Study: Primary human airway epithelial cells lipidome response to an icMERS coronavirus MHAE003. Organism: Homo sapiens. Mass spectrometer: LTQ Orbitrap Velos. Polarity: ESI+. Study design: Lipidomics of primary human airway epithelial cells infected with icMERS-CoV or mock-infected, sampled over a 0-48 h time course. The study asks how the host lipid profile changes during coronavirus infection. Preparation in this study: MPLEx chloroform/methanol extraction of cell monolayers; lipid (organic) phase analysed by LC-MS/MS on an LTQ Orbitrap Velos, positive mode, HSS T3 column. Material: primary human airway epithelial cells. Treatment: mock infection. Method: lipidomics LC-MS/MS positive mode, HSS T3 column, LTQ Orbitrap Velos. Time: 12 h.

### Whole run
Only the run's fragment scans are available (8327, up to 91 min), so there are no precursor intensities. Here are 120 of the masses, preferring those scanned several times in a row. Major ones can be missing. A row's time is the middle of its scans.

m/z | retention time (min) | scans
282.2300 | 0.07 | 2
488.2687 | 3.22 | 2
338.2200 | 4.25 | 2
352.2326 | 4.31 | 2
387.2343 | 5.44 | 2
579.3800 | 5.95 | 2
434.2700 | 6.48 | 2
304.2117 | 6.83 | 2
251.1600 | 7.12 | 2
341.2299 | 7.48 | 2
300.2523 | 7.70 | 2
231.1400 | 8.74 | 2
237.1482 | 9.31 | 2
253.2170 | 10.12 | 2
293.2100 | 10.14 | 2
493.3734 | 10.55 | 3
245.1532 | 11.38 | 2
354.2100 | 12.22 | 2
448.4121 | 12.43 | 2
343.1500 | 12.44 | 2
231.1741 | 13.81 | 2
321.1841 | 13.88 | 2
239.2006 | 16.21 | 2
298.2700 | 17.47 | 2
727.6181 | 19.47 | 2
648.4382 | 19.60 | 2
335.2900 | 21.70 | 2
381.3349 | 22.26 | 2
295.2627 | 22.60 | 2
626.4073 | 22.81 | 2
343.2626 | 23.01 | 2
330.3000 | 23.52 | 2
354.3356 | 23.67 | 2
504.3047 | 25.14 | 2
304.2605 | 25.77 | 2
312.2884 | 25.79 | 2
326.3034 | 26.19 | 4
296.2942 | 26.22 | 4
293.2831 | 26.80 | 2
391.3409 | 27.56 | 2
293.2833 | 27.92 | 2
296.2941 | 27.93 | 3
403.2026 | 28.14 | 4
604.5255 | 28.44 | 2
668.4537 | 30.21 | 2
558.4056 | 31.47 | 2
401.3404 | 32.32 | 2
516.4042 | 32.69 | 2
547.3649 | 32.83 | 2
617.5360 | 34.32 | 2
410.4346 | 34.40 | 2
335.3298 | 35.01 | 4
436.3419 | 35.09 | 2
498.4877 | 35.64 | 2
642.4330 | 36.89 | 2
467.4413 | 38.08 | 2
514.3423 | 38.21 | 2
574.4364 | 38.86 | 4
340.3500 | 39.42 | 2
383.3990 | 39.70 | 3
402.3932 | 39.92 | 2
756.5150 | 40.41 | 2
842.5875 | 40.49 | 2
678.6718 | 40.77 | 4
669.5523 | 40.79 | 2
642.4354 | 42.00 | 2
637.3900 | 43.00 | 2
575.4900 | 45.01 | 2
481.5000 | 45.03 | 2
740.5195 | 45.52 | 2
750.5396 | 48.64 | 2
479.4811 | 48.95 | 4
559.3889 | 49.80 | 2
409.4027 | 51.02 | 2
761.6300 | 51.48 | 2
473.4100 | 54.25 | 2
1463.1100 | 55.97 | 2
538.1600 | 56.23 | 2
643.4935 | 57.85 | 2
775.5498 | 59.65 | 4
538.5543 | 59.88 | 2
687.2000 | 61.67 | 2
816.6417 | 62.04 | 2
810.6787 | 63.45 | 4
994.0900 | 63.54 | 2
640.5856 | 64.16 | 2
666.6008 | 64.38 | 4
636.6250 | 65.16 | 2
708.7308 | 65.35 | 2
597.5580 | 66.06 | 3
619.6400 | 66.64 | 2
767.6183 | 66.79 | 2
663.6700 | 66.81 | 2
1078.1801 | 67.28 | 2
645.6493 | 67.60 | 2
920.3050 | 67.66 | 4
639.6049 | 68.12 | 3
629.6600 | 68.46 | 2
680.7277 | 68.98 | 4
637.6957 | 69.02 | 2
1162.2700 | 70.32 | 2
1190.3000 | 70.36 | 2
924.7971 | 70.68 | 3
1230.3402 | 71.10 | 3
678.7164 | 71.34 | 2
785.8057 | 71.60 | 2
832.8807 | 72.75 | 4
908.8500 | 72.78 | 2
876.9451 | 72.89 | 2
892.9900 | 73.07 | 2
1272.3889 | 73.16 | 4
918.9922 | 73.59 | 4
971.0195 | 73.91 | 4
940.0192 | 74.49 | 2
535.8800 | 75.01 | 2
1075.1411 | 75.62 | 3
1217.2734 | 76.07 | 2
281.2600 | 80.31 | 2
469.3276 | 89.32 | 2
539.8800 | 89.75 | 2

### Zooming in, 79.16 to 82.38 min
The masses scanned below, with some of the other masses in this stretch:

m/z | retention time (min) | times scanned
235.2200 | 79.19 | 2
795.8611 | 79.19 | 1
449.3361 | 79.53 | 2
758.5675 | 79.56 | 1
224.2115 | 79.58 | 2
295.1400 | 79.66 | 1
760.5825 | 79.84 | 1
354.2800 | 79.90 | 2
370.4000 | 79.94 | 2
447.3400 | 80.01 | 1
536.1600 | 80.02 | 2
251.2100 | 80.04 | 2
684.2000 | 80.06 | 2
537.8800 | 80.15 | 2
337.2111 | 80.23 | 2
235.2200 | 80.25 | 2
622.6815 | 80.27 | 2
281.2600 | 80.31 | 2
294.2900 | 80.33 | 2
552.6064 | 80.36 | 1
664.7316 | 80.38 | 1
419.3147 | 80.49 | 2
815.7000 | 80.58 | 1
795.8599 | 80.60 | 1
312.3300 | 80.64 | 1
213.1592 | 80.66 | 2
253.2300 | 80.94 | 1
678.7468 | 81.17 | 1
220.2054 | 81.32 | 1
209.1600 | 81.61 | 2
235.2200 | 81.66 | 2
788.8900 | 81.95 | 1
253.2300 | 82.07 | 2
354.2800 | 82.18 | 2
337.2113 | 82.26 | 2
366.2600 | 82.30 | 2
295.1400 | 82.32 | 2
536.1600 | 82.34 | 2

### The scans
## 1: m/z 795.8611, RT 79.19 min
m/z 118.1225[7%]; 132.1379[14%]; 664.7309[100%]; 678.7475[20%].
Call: Low-mass fragments fit 132.1379 C7H18NO+, 118.1225 C6H16NO+.

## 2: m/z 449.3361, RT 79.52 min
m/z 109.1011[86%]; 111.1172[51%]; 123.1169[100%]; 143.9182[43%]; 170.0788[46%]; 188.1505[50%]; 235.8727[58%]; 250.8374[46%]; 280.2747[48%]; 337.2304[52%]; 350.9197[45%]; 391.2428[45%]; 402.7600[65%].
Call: Tentative composition C26H45N2O4+. This scan alone may not settle the call.

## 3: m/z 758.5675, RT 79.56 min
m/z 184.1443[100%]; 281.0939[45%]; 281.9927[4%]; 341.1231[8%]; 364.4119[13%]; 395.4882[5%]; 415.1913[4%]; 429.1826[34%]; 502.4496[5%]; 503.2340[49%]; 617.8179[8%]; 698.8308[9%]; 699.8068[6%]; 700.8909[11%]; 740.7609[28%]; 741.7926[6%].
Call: Tentative composition C42H81NO8P+. Estimated probability 0.78.

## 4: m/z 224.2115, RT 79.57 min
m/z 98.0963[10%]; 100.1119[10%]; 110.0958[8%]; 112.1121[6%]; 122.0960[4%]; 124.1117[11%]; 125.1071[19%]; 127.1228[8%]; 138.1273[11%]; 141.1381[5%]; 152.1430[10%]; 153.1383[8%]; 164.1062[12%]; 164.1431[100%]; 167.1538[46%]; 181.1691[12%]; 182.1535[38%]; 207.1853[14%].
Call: Ion C13H26N3+, likely [M+H]+ of C13H25N3; structure open. Estimated probability 0.87.
Chance of each structure for C13H25N3 [M+H]+: CC(C)C1N2CC3(C)CN1CC(C)(C2)C3N (0.11) | not listed (0.89)
Peak formulas, by exact mass: 98.0963 C6H12N+ (C7H14N2 lost) | 100.1119 C6H14N+ (C7H12N2 lost) | 110.0958 C7H12N+ (C6H14N2 lost) | 112.1121 C7H14N+ (C6H12N2 lost) | 122.0960 C8H12N+ (C5H14N2 lost) | 124.1117 C8H14N+ (C5H12N2 lost) | 125.1071 C7H13N2+ (C6H13N lost) | 127.1228 C7H15N2+ (C6H11N lost) | 138.1273 C9H16N+ (C4H10N2 lost) | 141.1381 C8H17N2+ (C5H9N lost) | 152.1430 C10H18N+ (C3H8N2 lost) | 153.1383 C9H17N2+ (C4H9N lost) | 164.1431 C11H18N+ (C2H8N2 lost) | 167.1538 C10H19N2+ (C3H7N lost) | 181.1691 C11H21N2+ (C2H5N lost) | 207.1853 C13H23N2+ (NH3 lost)

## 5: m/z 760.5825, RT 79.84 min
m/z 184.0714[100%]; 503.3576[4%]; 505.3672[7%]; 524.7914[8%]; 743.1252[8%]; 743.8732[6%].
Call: Fragments are those of a phosphatidylcholine. Mass fits PC 34:1, C42H82NO8P, as [M+H]+. Only the total of carbons and double bonds is known.
Peak formulas, by exact mass: 505.3672 C27H54O6P+

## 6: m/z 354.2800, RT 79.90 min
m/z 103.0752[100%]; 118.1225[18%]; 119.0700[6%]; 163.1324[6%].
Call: Low-mass fragments fit 163.1324 C8H19O3+, 119.0700 C5H11O3+, 118.1225 C6H16NO+.

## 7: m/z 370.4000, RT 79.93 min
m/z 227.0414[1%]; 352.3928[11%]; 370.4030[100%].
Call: Tentative composition C24H52NO+. Estimated probability 0.78.
Peak formulas, by exact mass: 352.3928 C24H50N+ (H2O lost) | 370.4030 C24H52NO+ precursor

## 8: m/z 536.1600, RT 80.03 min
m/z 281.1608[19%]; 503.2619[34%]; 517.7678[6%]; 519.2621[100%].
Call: Likely siloxane background ion. This scan alone may not settle the call. Estimated probability 0.93.

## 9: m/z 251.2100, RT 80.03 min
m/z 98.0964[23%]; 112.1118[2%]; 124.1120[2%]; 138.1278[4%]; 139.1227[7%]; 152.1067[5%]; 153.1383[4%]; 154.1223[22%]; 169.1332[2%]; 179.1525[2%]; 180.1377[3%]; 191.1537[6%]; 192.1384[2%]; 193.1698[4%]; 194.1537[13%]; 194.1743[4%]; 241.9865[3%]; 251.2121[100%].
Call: Ranked ion formulas (unconfirmed): C15H27N2O+ 0.75. If right, neutral C15H26N2O, [M+H]+. Assuming C15H27N2O+: fragments: 194.1537 C12H20NO+, 193.1698 C12H21N2+, 192.1384 C12H18NO+, 191.1537 C12H19N2+, 180.1377 C11H18NO+, 169.1332 C9H17N2O+, 154.1223 C9H16NO+, 153.1383 C9H17N2+, 152.1067 C9H14NO+, 139.1227 C8H15N2+, 138.1278 C9H16N+, 124.1120 C8H14N+, 112.1118 C7H14N+, 98.0964 C6H12N+.

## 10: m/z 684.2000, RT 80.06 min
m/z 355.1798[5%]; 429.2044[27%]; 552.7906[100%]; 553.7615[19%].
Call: Likely siloxane background ion. This scan alone may not settle the call. Estimated probability 0.93.

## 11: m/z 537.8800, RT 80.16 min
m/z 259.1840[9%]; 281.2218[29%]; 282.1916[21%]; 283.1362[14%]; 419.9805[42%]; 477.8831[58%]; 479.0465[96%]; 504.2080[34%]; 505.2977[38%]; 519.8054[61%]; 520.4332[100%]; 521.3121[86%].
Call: Likely inorganic or metal-containing ion. This scan alone may not settle the call. Estimated probability 0.78.

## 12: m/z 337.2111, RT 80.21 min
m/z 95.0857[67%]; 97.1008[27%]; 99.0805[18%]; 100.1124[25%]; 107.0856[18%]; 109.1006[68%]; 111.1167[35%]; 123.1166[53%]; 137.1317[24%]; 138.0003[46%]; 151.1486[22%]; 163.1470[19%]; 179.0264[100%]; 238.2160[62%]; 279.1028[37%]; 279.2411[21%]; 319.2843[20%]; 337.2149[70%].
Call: Low-mass fragments fit 163.1470 C12H19+, 151.1486 C11H19+, 137.1317 C10H17+, 123.1166 C9H15+, 111.1167 C8H15+, 109.1006 C8H13+, 107.0856 C8H11+, 100.1124 C6H14N+, 99.0805 C6H11O+, 97.1008 C7H13+, 95.0857 C7H11+.

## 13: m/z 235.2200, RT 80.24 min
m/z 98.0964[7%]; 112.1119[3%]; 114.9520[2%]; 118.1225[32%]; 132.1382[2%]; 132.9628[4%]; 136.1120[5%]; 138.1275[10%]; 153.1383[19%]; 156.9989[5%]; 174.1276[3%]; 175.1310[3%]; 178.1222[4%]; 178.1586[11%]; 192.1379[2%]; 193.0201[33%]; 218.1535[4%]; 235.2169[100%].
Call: Unknown.

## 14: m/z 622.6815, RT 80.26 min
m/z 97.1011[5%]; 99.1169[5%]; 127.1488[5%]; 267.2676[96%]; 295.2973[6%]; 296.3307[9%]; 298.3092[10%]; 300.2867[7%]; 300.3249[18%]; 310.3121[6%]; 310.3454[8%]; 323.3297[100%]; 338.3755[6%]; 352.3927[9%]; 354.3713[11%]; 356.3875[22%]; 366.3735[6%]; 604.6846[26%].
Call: Likely inorganic or metal-containing ion. This scan alone may not settle the call. Estimated probability 0.78.

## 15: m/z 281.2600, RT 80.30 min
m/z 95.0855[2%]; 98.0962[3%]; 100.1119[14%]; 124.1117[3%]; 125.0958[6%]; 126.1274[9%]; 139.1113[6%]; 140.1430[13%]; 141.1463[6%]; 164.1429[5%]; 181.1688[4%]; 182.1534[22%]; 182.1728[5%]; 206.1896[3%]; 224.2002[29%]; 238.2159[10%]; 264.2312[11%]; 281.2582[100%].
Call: Ion C17H33N2O+, likely [M+H]+ of C17H32N2O; structure open. Estimated probability 0.73.
Peak formulas, by exact mass: 95.0855 C7H11+ (C10H22N2O lost) | 98.0962 C6H12N+ (C11H21NO lost) | 100.1119 C6H14N+ (C11H19NO lost) | 124.1117 C8H14N+ (C9H19NO lost) | 125.0958 C8H13O+ (C9H20N2 lost) | 126.1274 C8H16N+ (C9H17NO lost) | 139.1113 C9H15O+ (C8H18N2 lost) | 140.1430 C9H18N+ (C8H15NO lost) | 164.1429 C11H18N+ (C6H15NO lost) | 181.1688 C11H21N2+ (C6H12O lost) | 182.1534 C11H20NO+ (C6H13N lost) | 206.1896 C14H24N+ (C3H9NO lost) | 224.2002 C14H26NO+ (C3H7N lost) | 238.2159 C15H28NO+ (C2H5N lost) | 264.2312 C17H30NO+ (NH3 lost) | 281.2582 C17H33N2O+ precursor

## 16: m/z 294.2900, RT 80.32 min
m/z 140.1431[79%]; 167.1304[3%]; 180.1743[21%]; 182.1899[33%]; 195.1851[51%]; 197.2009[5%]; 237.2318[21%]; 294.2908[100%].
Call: Ion C18H36N3+, likely [M+H]+ of C18H35N3; structure open. Estimated probability 0.87.
Peak formulas, by exact mass: 140.1431 C9H18N+ (C9H18N2 lost) | 180.1743 C12H22N+ (C6H14N2 lost) | 182.1899 C12H24N+ (C6H12N2 lost) | 195.1851 C12H23N2+ (C6H13N lost) | 197.2009 C12H25N2+ (C6H11N lost) | 237.2318 C15H29N2+ (C3H7N lost) | 294.2908 C18H36N3+ precursor

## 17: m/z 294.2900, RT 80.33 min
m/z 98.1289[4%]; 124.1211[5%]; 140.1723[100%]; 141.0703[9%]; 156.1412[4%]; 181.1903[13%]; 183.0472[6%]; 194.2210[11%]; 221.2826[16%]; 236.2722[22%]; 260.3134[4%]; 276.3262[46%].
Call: The ion is C18H36N3+. This scan alone may not settle the call. Much of the strong signal is not assigned to this ion.

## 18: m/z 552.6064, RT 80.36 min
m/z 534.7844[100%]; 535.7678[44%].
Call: Tentative composition C37H78NO+. This scan alone may not settle the call.

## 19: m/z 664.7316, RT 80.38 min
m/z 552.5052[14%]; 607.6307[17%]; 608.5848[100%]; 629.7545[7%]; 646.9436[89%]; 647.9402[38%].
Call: Likely inorganic or metal-containing ion. This scan alone may not settle the call. Estimated probability 0.77.

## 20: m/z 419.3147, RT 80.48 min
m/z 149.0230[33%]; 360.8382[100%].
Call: Ion C26H43O4+, likely [M+H]+ of C26H42O4; structure open. Much of the strong signal is not assigned to this ion.

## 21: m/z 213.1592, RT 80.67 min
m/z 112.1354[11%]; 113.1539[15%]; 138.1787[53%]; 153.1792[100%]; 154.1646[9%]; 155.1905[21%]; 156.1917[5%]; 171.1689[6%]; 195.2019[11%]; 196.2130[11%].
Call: Tentative composition C11H21N2O2+. Much of the strong signal is not assigned to this ion.

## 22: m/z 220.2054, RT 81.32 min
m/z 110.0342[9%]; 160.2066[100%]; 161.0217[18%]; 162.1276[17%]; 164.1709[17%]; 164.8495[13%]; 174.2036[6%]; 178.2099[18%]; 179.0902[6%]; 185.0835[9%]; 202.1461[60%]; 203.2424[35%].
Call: Low-mass fragments fit 162.1276 C11H16N+.

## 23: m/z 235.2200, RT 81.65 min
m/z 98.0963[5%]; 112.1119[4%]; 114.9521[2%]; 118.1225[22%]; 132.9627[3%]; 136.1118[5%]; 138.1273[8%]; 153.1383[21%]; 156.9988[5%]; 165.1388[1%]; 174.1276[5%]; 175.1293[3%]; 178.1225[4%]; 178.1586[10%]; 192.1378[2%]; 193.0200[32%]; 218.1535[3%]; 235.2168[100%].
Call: Not annotated.

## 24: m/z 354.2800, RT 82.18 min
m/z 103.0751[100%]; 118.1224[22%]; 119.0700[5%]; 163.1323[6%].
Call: Low-mass fragments fit 163.1323 C8H19O3+, 119.0700 C5H11O3+, 118.1224 C6H16NO+.

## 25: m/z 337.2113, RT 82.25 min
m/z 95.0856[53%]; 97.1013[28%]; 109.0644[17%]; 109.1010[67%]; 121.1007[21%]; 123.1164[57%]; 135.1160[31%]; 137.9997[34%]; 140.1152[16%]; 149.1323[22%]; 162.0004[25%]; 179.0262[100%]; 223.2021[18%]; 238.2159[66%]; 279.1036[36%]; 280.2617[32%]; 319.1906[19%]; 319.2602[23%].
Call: Low-mass fragments fit 149.1323 C11H17+, 135.1160 C10H15+, 123.1164 C9H15+, 121.1007 C9H13+, 109.1010 C8H13+, 97.1013 C7H13+, 95.0856 C7H11+.

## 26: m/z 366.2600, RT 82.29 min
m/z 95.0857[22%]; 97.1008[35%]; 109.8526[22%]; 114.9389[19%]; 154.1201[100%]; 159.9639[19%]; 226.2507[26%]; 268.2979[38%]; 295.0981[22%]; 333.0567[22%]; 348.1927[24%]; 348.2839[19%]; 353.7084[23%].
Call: Low-mass fragments fit 97.1008 C7H13+, 95.0857 C7H11+.

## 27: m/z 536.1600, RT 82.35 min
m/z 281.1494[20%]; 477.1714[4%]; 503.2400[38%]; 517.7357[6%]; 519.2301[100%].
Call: Likely siloxane background ion. This scan alone may not settle the call. Estimated probability 0.93.

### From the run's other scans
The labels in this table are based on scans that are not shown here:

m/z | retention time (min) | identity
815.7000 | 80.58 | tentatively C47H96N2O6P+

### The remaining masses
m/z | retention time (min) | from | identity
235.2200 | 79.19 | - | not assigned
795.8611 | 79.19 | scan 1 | not assigned
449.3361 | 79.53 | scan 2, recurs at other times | tentatively C26H45N2O4+ (perhaps background, or a peak's tail)
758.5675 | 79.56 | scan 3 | tentatively C42H81NO8P+
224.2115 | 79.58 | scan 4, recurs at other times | probably C13H25N3 [M+H]+ (perhaps background, or a peak's tail)
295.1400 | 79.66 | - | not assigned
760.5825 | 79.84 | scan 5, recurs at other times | PC 34:1, C42H82NO8P [M+H]+ (perhaps background, or a peak's tail)
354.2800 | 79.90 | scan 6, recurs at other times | not assigned (perhaps background, or a peak's tail)
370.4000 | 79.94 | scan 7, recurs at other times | tentatively C24H52NO+ (perhaps background, or a peak's tail)
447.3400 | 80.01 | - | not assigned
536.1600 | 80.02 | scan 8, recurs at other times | probably a siloxane background ion (perhaps background, or a peak's tail)
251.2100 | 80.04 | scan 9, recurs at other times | not assigned (perhaps background, or a peak's tail)
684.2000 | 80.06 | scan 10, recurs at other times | probably a siloxane background ion (perhaps background, or a peak's tail)
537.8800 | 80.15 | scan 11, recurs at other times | probably an inorganic or metal-containing ion (perhaps background, or a peak's tail)
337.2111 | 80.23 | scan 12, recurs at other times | not assigned (perhaps background, or a peak's tail)
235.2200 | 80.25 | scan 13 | not assigned
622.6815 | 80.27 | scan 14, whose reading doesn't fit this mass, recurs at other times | not assigned (perhaps background, or a peak's tail)
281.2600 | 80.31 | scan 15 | probably C17H32N2O [M+H]+
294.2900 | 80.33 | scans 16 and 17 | probably C18H35N3 [M+H]+
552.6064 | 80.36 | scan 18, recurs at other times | tentatively C37H78NO+ (perhaps background, or a peak's tail)
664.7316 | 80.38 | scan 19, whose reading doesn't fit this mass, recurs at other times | not assigned (perhaps background, or a peak's tail)
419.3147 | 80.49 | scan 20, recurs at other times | probably C26H42O4 [M+H]+ (the spectrum may be mixed) (perhaps background, or a peak's tail)
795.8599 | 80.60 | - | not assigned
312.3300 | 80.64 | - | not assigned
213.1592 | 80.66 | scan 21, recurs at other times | tentatively C11H21N2O2+ (the spectrum may be mixed) (perhaps background, or a peak's tail)
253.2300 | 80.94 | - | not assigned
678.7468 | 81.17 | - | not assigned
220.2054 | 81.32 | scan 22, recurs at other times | not assigned (perhaps background, or a peak's tail)
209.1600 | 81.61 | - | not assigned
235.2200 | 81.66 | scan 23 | not assigned
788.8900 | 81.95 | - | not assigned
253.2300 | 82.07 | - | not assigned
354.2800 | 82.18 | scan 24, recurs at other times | not assigned (perhaps background, or a peak's tail)
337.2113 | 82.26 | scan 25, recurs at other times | not assigned (perhaps background, or a peak's tail)
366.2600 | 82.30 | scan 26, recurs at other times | not assigned (perhaps background, or a peak's tail)
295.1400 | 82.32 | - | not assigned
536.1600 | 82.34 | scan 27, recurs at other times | probably a siloxane background ion (perhaps background, or a peak's tail)